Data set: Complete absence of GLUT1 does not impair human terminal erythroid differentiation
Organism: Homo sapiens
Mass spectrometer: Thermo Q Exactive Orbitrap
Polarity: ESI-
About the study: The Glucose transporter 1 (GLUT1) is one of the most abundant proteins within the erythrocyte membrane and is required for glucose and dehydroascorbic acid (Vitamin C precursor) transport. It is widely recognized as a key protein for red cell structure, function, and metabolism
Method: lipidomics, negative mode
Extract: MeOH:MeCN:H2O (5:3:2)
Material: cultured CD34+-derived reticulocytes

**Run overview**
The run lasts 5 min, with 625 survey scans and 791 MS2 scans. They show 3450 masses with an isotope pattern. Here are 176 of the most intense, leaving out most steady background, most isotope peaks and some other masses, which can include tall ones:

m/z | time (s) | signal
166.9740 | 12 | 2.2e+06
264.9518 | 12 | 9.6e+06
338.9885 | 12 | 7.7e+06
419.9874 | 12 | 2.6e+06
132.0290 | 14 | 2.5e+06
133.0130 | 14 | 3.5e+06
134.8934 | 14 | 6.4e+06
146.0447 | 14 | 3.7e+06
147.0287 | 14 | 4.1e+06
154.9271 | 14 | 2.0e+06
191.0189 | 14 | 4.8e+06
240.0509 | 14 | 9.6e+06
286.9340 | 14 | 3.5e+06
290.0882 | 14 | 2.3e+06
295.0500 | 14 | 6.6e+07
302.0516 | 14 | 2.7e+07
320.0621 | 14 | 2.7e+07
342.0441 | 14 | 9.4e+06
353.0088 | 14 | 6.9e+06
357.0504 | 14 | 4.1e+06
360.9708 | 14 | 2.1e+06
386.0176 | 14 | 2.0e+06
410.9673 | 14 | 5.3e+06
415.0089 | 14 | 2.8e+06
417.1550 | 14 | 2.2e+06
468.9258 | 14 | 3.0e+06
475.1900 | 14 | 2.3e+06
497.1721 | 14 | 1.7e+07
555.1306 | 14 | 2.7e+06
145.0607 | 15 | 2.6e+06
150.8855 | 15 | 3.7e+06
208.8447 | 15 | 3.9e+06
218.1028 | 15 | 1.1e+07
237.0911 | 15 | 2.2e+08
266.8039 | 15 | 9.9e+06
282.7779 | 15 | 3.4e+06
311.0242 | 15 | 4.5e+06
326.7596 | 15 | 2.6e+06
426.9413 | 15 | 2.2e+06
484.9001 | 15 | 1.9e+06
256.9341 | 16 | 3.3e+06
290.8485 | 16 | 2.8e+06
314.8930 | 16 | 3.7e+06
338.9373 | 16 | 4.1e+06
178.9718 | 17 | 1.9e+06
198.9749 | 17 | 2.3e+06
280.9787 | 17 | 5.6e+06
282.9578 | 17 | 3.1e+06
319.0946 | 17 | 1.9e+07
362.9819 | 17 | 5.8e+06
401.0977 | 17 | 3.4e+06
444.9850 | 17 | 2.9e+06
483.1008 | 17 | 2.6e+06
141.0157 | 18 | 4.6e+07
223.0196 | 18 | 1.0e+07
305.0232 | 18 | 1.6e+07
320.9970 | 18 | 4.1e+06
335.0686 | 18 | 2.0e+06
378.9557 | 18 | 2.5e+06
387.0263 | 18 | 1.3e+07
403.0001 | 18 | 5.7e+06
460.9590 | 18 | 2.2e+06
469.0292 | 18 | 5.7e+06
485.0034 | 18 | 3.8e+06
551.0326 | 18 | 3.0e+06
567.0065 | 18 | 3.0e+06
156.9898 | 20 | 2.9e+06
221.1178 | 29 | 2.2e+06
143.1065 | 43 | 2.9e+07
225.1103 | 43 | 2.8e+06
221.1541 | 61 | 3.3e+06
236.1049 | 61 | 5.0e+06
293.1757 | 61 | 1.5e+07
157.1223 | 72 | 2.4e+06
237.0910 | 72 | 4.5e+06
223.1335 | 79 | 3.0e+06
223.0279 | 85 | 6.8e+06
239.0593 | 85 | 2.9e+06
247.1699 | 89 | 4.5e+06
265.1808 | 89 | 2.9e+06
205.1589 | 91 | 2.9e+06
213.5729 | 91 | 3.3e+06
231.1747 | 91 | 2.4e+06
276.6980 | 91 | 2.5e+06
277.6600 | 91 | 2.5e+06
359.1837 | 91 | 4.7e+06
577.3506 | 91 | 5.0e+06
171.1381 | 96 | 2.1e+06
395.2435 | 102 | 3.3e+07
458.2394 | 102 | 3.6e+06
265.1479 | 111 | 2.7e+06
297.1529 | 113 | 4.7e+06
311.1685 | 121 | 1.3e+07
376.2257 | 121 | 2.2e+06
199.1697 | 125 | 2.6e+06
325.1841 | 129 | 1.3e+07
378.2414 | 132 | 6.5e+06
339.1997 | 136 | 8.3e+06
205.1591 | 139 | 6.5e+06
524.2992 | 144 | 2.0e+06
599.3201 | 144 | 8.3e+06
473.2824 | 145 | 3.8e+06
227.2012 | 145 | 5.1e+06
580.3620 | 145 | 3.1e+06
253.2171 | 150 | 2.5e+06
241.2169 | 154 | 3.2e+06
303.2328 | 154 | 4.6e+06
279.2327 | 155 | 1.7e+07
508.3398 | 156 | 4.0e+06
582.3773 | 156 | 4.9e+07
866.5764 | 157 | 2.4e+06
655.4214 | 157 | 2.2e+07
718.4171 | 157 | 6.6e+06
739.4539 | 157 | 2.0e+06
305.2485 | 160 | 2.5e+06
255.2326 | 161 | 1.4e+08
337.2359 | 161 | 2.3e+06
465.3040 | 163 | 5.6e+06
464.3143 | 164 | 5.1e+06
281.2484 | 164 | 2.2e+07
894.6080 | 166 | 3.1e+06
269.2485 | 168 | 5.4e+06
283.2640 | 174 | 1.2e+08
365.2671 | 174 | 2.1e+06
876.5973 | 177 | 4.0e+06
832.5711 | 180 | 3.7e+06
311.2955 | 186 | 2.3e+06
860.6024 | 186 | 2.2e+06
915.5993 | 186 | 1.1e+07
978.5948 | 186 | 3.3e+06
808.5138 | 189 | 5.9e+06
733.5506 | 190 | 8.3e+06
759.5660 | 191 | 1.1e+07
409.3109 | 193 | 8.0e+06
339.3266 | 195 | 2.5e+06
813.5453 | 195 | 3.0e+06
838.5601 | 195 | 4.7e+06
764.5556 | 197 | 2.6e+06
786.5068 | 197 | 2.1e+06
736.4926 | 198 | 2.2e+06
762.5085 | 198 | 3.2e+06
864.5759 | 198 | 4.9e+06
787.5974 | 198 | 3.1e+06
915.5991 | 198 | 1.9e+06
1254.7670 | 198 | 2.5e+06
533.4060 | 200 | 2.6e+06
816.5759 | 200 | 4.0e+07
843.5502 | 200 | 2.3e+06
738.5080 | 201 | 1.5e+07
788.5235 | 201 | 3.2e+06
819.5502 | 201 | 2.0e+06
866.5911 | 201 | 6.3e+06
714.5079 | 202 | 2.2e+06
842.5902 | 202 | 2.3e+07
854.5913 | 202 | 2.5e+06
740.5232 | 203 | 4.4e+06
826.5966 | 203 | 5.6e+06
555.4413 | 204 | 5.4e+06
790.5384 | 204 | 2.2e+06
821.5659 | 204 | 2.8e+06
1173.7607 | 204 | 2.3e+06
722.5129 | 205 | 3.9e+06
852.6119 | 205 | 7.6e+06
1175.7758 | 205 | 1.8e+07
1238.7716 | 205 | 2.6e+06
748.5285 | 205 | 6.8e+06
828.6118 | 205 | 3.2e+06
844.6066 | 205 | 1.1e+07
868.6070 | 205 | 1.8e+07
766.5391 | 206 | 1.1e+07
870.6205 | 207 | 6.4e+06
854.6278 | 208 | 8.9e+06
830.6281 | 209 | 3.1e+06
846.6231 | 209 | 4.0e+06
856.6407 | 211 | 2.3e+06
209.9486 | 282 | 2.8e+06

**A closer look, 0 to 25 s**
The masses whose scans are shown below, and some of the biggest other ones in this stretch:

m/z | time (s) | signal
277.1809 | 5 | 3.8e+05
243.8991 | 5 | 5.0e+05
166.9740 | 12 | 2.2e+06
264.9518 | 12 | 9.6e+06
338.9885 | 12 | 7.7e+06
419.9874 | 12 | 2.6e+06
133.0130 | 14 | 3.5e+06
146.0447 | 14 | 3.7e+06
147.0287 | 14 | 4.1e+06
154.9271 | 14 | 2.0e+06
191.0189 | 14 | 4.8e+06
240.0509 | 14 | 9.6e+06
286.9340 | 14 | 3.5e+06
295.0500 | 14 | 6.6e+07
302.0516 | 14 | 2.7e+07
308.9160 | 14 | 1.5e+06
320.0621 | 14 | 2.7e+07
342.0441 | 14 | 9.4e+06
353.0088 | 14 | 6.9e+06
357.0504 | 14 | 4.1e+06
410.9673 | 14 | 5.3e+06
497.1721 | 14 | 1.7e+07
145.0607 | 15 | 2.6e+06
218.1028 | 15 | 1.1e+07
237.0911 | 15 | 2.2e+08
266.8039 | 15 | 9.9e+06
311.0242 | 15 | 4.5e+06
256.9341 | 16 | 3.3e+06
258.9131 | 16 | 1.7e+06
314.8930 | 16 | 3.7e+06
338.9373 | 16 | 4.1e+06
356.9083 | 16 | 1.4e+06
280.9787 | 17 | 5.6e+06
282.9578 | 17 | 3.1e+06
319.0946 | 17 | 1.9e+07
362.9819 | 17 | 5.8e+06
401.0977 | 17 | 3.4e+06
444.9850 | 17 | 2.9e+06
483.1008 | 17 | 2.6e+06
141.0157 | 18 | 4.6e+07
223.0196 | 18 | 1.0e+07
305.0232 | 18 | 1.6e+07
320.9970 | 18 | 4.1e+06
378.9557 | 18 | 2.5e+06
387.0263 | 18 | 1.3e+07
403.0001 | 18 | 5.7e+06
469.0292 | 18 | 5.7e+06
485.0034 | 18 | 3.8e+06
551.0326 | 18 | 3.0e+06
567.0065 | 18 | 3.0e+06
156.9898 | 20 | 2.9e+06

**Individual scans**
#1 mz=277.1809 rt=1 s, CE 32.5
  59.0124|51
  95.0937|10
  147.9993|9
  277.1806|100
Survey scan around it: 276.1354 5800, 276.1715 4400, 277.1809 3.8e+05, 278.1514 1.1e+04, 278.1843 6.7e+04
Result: Ion formula probably C17H25O3-.

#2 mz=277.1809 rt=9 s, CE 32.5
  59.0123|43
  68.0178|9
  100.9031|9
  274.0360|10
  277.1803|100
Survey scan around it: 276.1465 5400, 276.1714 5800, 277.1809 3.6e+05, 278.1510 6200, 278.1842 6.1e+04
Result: Ion formula probably C17H25O3-.

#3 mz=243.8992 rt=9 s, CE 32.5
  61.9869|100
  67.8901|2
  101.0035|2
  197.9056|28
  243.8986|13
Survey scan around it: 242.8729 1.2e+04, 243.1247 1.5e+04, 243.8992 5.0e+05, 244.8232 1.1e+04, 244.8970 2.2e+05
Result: Reads as inorganic or metal-containing ion.

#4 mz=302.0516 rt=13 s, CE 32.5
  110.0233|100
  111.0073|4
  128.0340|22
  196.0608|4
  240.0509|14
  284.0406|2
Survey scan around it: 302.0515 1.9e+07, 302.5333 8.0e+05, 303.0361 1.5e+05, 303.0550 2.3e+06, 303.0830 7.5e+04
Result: C11H12NO9-; most likely C11H13NO9 as [M-H]-. No structure assigned.
Fragment ions:
110.0233 C5H4NO2-
111.0073 C5H3O3-
128.0340 C5H6NO3-
196.0608 C9H10NO4-
240.0509 C10H10NO6-
Chance of each structure for C11H13NO9 [M-H]-:
O=C(O)CCC(C(=O)O)N1C(=O)CC(O)(CC(=O)O)C1=O, p=12%
O=C(O)C=C(CC(=O)NC(CCC(=O)O)C(=O)O)C(=O)O (in silico), p=11%
other, p=77%

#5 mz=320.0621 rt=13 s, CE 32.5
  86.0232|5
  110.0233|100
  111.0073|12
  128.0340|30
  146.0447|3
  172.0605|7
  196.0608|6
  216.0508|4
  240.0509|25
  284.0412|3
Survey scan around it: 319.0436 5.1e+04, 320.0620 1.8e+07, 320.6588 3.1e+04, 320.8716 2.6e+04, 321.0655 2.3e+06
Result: C11H14NO10-; most likely C11H15NO10 as [M-H]-. No structure assigned.
Fragment ions:
110.0233 C5H4NO2-
111.0073 C5H3O3-
128.0340 C5H6NO3-
172.0605 C7H10NO4-
196.0608 C9H10NO4-
216.0508 C8H10NO6-
240.0509 C10H10NO6-
Chance of each structure for C11H15NO10 [M-H]-:
O=C(O)CCC(NC(=O)CC(O)(CC(=O)O)C(=O)O)C(=O)O, p=47%
O=C(O)CCC(NC(=O)C(O)(CC(=O)O)CC(=O)O)C(=O)O, p=30%
other, p=23%

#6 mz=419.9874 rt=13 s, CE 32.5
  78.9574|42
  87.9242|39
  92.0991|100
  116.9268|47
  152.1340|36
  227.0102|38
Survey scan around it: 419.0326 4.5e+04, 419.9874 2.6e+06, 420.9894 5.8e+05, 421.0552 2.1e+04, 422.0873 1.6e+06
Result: Reads as inorganic or metal-containing ion. A better scan would help confirm this.

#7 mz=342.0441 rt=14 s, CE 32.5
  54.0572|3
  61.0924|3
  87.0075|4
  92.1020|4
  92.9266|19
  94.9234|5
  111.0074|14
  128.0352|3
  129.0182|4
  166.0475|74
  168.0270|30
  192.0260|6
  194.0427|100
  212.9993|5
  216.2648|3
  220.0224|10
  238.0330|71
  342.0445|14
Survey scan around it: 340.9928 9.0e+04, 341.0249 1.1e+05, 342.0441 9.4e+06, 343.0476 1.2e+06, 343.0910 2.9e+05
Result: Comes out with scan 5, and together they fit one molecule, C11H15NO10, as [M-H]- there and [M+Na-2H]- here. The ion is then C11H13NNaO10-.
Fragment ions:
111.0074 C5H3O3-
166.0475 C6H9NNaO3-
168.0270 C5H7NNaO4-
192.0260 C7H7NNaO4-
194.0427 C7H9NNaO4-
220.0224 C8H7NNaO5-
238.0330 C8H9NNaO6-
342.0445 precursor

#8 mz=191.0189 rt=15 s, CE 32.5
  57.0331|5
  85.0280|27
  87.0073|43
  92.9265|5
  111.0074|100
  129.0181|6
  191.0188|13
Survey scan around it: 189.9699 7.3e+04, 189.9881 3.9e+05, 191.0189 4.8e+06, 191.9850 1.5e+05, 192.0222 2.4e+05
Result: Ion formula probably C6H7O7-. This ion alone may not settle the call.
Fragment ions:
111.0074 C5H3O3-
129.0181 C5H5O4-
191.0188 precursor

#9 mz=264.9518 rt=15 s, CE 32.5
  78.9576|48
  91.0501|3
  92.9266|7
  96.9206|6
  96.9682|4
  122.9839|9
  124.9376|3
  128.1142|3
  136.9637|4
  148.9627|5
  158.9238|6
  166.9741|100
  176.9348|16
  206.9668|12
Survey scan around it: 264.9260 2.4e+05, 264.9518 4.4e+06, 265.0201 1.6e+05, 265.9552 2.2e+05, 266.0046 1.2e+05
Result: [M-H]- of C3H8O10P2, probably 2,3-Bisphosphoglyceric acid, O=C(O)C(COP(=O)(O)O)OP(=O)(O)O.
Fragment ions:
122.9839 C2H4O4P-
158.9238 HO6P2-
166.9741 C3H4O6P-
176.9348 H3O7P2-
Chance of each structure for C3H8O10P2 [M-H]-:
2,3-Bisphosphoglyceric acid, O=C(O)C(COP(=O)(O)O)OP(=O)(O)O, p=80%
O=C(O)C(CO)OP(=O)(O)OP(=O)(O)O, p=3%
other, p=17%

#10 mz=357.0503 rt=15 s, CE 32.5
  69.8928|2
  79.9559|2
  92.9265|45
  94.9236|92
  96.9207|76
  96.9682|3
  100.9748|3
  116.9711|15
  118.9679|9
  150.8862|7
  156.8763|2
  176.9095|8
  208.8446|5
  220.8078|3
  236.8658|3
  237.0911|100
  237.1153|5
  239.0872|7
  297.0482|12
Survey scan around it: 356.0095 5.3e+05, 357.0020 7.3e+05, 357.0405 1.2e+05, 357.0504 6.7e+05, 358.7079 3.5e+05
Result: Reads as inorganic or metal-containing ion. The spectrum may be mixed.

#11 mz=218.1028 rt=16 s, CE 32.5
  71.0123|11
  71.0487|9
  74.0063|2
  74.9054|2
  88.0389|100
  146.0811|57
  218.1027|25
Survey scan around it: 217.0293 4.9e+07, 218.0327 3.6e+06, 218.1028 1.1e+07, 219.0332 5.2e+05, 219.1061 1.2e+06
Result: [M-H]- of C9H17NO5: pantothenic acid, CC(C)(CO)C(O)C(=O)NCCC(=O)O.

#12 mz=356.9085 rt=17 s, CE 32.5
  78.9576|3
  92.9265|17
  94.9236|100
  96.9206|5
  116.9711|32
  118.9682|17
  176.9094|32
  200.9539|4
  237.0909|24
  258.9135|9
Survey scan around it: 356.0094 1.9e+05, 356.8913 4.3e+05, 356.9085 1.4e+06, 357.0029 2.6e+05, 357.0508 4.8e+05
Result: Reads as inorganic or metal-containing ion.

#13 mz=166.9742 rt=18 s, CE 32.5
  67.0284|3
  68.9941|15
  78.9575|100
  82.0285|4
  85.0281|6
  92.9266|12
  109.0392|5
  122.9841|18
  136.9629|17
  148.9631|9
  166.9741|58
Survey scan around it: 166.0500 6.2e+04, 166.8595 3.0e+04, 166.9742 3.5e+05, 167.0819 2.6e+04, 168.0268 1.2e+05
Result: Appears at about the same time as scan 9, whose fragments include this mass, so it may be a piece formed before the scan. Without that clue: Reads as inorganic or metal-containing ion.

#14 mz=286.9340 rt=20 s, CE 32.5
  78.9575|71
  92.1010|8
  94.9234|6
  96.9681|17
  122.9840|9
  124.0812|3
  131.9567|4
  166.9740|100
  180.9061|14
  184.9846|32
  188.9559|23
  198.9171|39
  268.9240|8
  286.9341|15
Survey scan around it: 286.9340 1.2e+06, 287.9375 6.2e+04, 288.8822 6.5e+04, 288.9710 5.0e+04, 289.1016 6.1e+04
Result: Appears at about the same time as scan 9, and the two masses fit one molecule, C3H8O10P2, as [M-H]- there and [M+Na-2H]- here. So this ion is probably C3H6NaO10P2-.

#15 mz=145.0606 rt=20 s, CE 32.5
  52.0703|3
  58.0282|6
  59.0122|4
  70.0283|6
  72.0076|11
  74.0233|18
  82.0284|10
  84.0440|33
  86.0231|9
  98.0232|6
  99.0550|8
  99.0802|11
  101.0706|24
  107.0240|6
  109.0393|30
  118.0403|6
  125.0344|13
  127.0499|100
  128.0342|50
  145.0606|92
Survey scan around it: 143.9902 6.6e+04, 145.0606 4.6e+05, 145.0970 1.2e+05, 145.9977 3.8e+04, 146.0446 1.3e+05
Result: Losses from the precursor: NH3 to 128.0342, H2O to 127.0499, 2 H2O to 109.0393, CO2 to 101.0706. No confident formula. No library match.

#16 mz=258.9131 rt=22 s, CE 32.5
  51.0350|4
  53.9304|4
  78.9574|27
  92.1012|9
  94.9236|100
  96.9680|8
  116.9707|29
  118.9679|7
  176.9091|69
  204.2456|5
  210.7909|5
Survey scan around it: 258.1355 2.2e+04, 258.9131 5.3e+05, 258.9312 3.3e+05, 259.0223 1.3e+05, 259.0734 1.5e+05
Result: Reads as inorganic or metal-containing ion. The spectrum may be mixed.

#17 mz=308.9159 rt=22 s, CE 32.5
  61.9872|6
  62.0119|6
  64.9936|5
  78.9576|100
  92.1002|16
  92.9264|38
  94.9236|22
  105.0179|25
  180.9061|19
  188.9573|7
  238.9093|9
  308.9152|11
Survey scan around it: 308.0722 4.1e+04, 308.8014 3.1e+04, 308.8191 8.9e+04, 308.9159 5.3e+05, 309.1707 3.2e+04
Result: Reads as inorganic or metal-containing ion.

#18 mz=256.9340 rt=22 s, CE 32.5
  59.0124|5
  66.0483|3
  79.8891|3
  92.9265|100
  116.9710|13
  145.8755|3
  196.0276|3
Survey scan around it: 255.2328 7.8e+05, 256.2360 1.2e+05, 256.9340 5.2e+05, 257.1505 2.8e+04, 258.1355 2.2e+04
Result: Reads as inorganic or metal-containing ion. A better scan would help confirm this.

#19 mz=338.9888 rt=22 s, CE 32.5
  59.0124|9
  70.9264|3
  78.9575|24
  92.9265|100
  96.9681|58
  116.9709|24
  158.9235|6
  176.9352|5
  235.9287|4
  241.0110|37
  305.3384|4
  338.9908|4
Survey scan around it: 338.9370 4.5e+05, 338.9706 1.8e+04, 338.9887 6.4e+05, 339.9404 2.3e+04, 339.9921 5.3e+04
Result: Composition C6H13O12P2-; not identified further. A better scan would help confirm this. Some main peaks are unassigned, so the spectrum may be mixed.

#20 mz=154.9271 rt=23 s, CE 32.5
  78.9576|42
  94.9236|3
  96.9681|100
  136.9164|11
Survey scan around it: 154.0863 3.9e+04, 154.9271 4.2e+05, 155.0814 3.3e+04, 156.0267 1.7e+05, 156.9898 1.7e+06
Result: Reads as inorganic or metal-containing ion.

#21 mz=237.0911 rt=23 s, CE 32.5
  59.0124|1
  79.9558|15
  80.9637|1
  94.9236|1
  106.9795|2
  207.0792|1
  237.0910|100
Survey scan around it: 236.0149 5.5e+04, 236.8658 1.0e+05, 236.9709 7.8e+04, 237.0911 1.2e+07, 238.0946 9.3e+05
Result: Composition C8H17N2O4S-; not identified further. A better scan would help confirm this.

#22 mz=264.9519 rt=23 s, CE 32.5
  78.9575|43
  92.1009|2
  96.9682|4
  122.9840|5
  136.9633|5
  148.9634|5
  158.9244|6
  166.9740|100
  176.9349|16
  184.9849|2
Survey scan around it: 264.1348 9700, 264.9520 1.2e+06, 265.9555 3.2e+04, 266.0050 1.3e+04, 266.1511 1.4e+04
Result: Level 2: 2,3-bisphospho-D-glycerate | C3H8O10P2 | [M-H]- | OP(=O)(O)OC(COP(=O)(O)O)C(=O)O.
Fragment ions:
158.9244 HO6P2-
166.9740 C3H4O6P-
176.9349 H3O7P2-
184.9849 C3H6O7P-

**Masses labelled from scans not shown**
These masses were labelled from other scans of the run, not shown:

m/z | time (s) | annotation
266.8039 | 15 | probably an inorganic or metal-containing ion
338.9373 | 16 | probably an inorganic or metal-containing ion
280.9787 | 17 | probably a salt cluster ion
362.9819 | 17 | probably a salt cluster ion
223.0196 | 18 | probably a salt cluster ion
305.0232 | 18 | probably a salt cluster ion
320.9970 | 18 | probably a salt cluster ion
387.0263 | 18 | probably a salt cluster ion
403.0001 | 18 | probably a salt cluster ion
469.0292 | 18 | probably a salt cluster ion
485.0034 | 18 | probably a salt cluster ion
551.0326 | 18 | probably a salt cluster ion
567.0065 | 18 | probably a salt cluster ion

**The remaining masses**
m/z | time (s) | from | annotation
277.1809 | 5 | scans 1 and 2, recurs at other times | tentatively C17H25O3- (perhaps background, or a peak's tail)
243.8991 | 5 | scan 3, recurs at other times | probably an inorganic or metal-containing ion (perhaps background, or a peak's tail)
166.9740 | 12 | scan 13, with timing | probably an in-source fragment of the molecule that gives 264.9518 (likely 2,3-Bisphosphoglyceric acid)
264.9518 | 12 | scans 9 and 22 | likely 2,3-Bisphosphoglyceric acid, C3H8O10P2 [M-H]-
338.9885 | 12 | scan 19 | probably C6H13O12P2- (the spectrum may be mixed)
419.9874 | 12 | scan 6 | probably an inorganic or metal-containing ion
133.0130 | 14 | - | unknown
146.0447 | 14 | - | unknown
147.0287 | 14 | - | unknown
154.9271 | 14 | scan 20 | probably an inorganic or metal-containing ion
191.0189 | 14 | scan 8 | tentatively C6H7O7-
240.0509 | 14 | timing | probably an in-source fragment of the molecule that gives 320.0621 (C11H15NO10)
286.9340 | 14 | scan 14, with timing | probably [M+Na-2H]- of the molecule that gives 264.9518 (likely 2,3-Bisphosphoglyceric acid)
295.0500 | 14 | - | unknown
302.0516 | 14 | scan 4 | probably C11H13NO9 [M-H]-
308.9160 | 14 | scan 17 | probably an inorganic or metal-containing ion
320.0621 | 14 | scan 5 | probably C11H15NO10 [M-H]-
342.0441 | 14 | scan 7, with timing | probably [M+Na-2H]- of the molecule that gives 320.0621 (C11H15NO10)
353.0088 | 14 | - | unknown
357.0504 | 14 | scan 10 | probably an inorganic or metal-containing ion
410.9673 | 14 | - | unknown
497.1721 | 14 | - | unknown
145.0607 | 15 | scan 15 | unknown
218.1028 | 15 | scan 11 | likely pantothenic acid, C9H17NO5 [M-H]-
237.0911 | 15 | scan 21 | probably C8H17N2O4S-
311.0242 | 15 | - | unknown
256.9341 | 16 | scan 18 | probably an inorganic or metal-containing ion
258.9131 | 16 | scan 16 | probably an inorganic or metal-containing ion
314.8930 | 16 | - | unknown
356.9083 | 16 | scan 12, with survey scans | probably an isotope peak of 354.9114
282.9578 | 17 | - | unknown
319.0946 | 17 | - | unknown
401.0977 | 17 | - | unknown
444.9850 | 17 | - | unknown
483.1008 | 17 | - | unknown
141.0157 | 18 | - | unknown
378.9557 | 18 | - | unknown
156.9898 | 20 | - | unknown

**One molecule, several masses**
- At 12 s, 3 masses probably come from one molecule, likely 2,3-Bisphosphoglyceric acid (C3H8O10P2): 264.9518 [M-H]-, 286.9340 [M+Na-2H]- and 166.9740 fragment.
- At 14 s, 3 masses probably come from one molecule, C11H15NO10: 320.0621 [M-H]-, 342.0441 [M+Na-2H]- and 240.0509 fragment.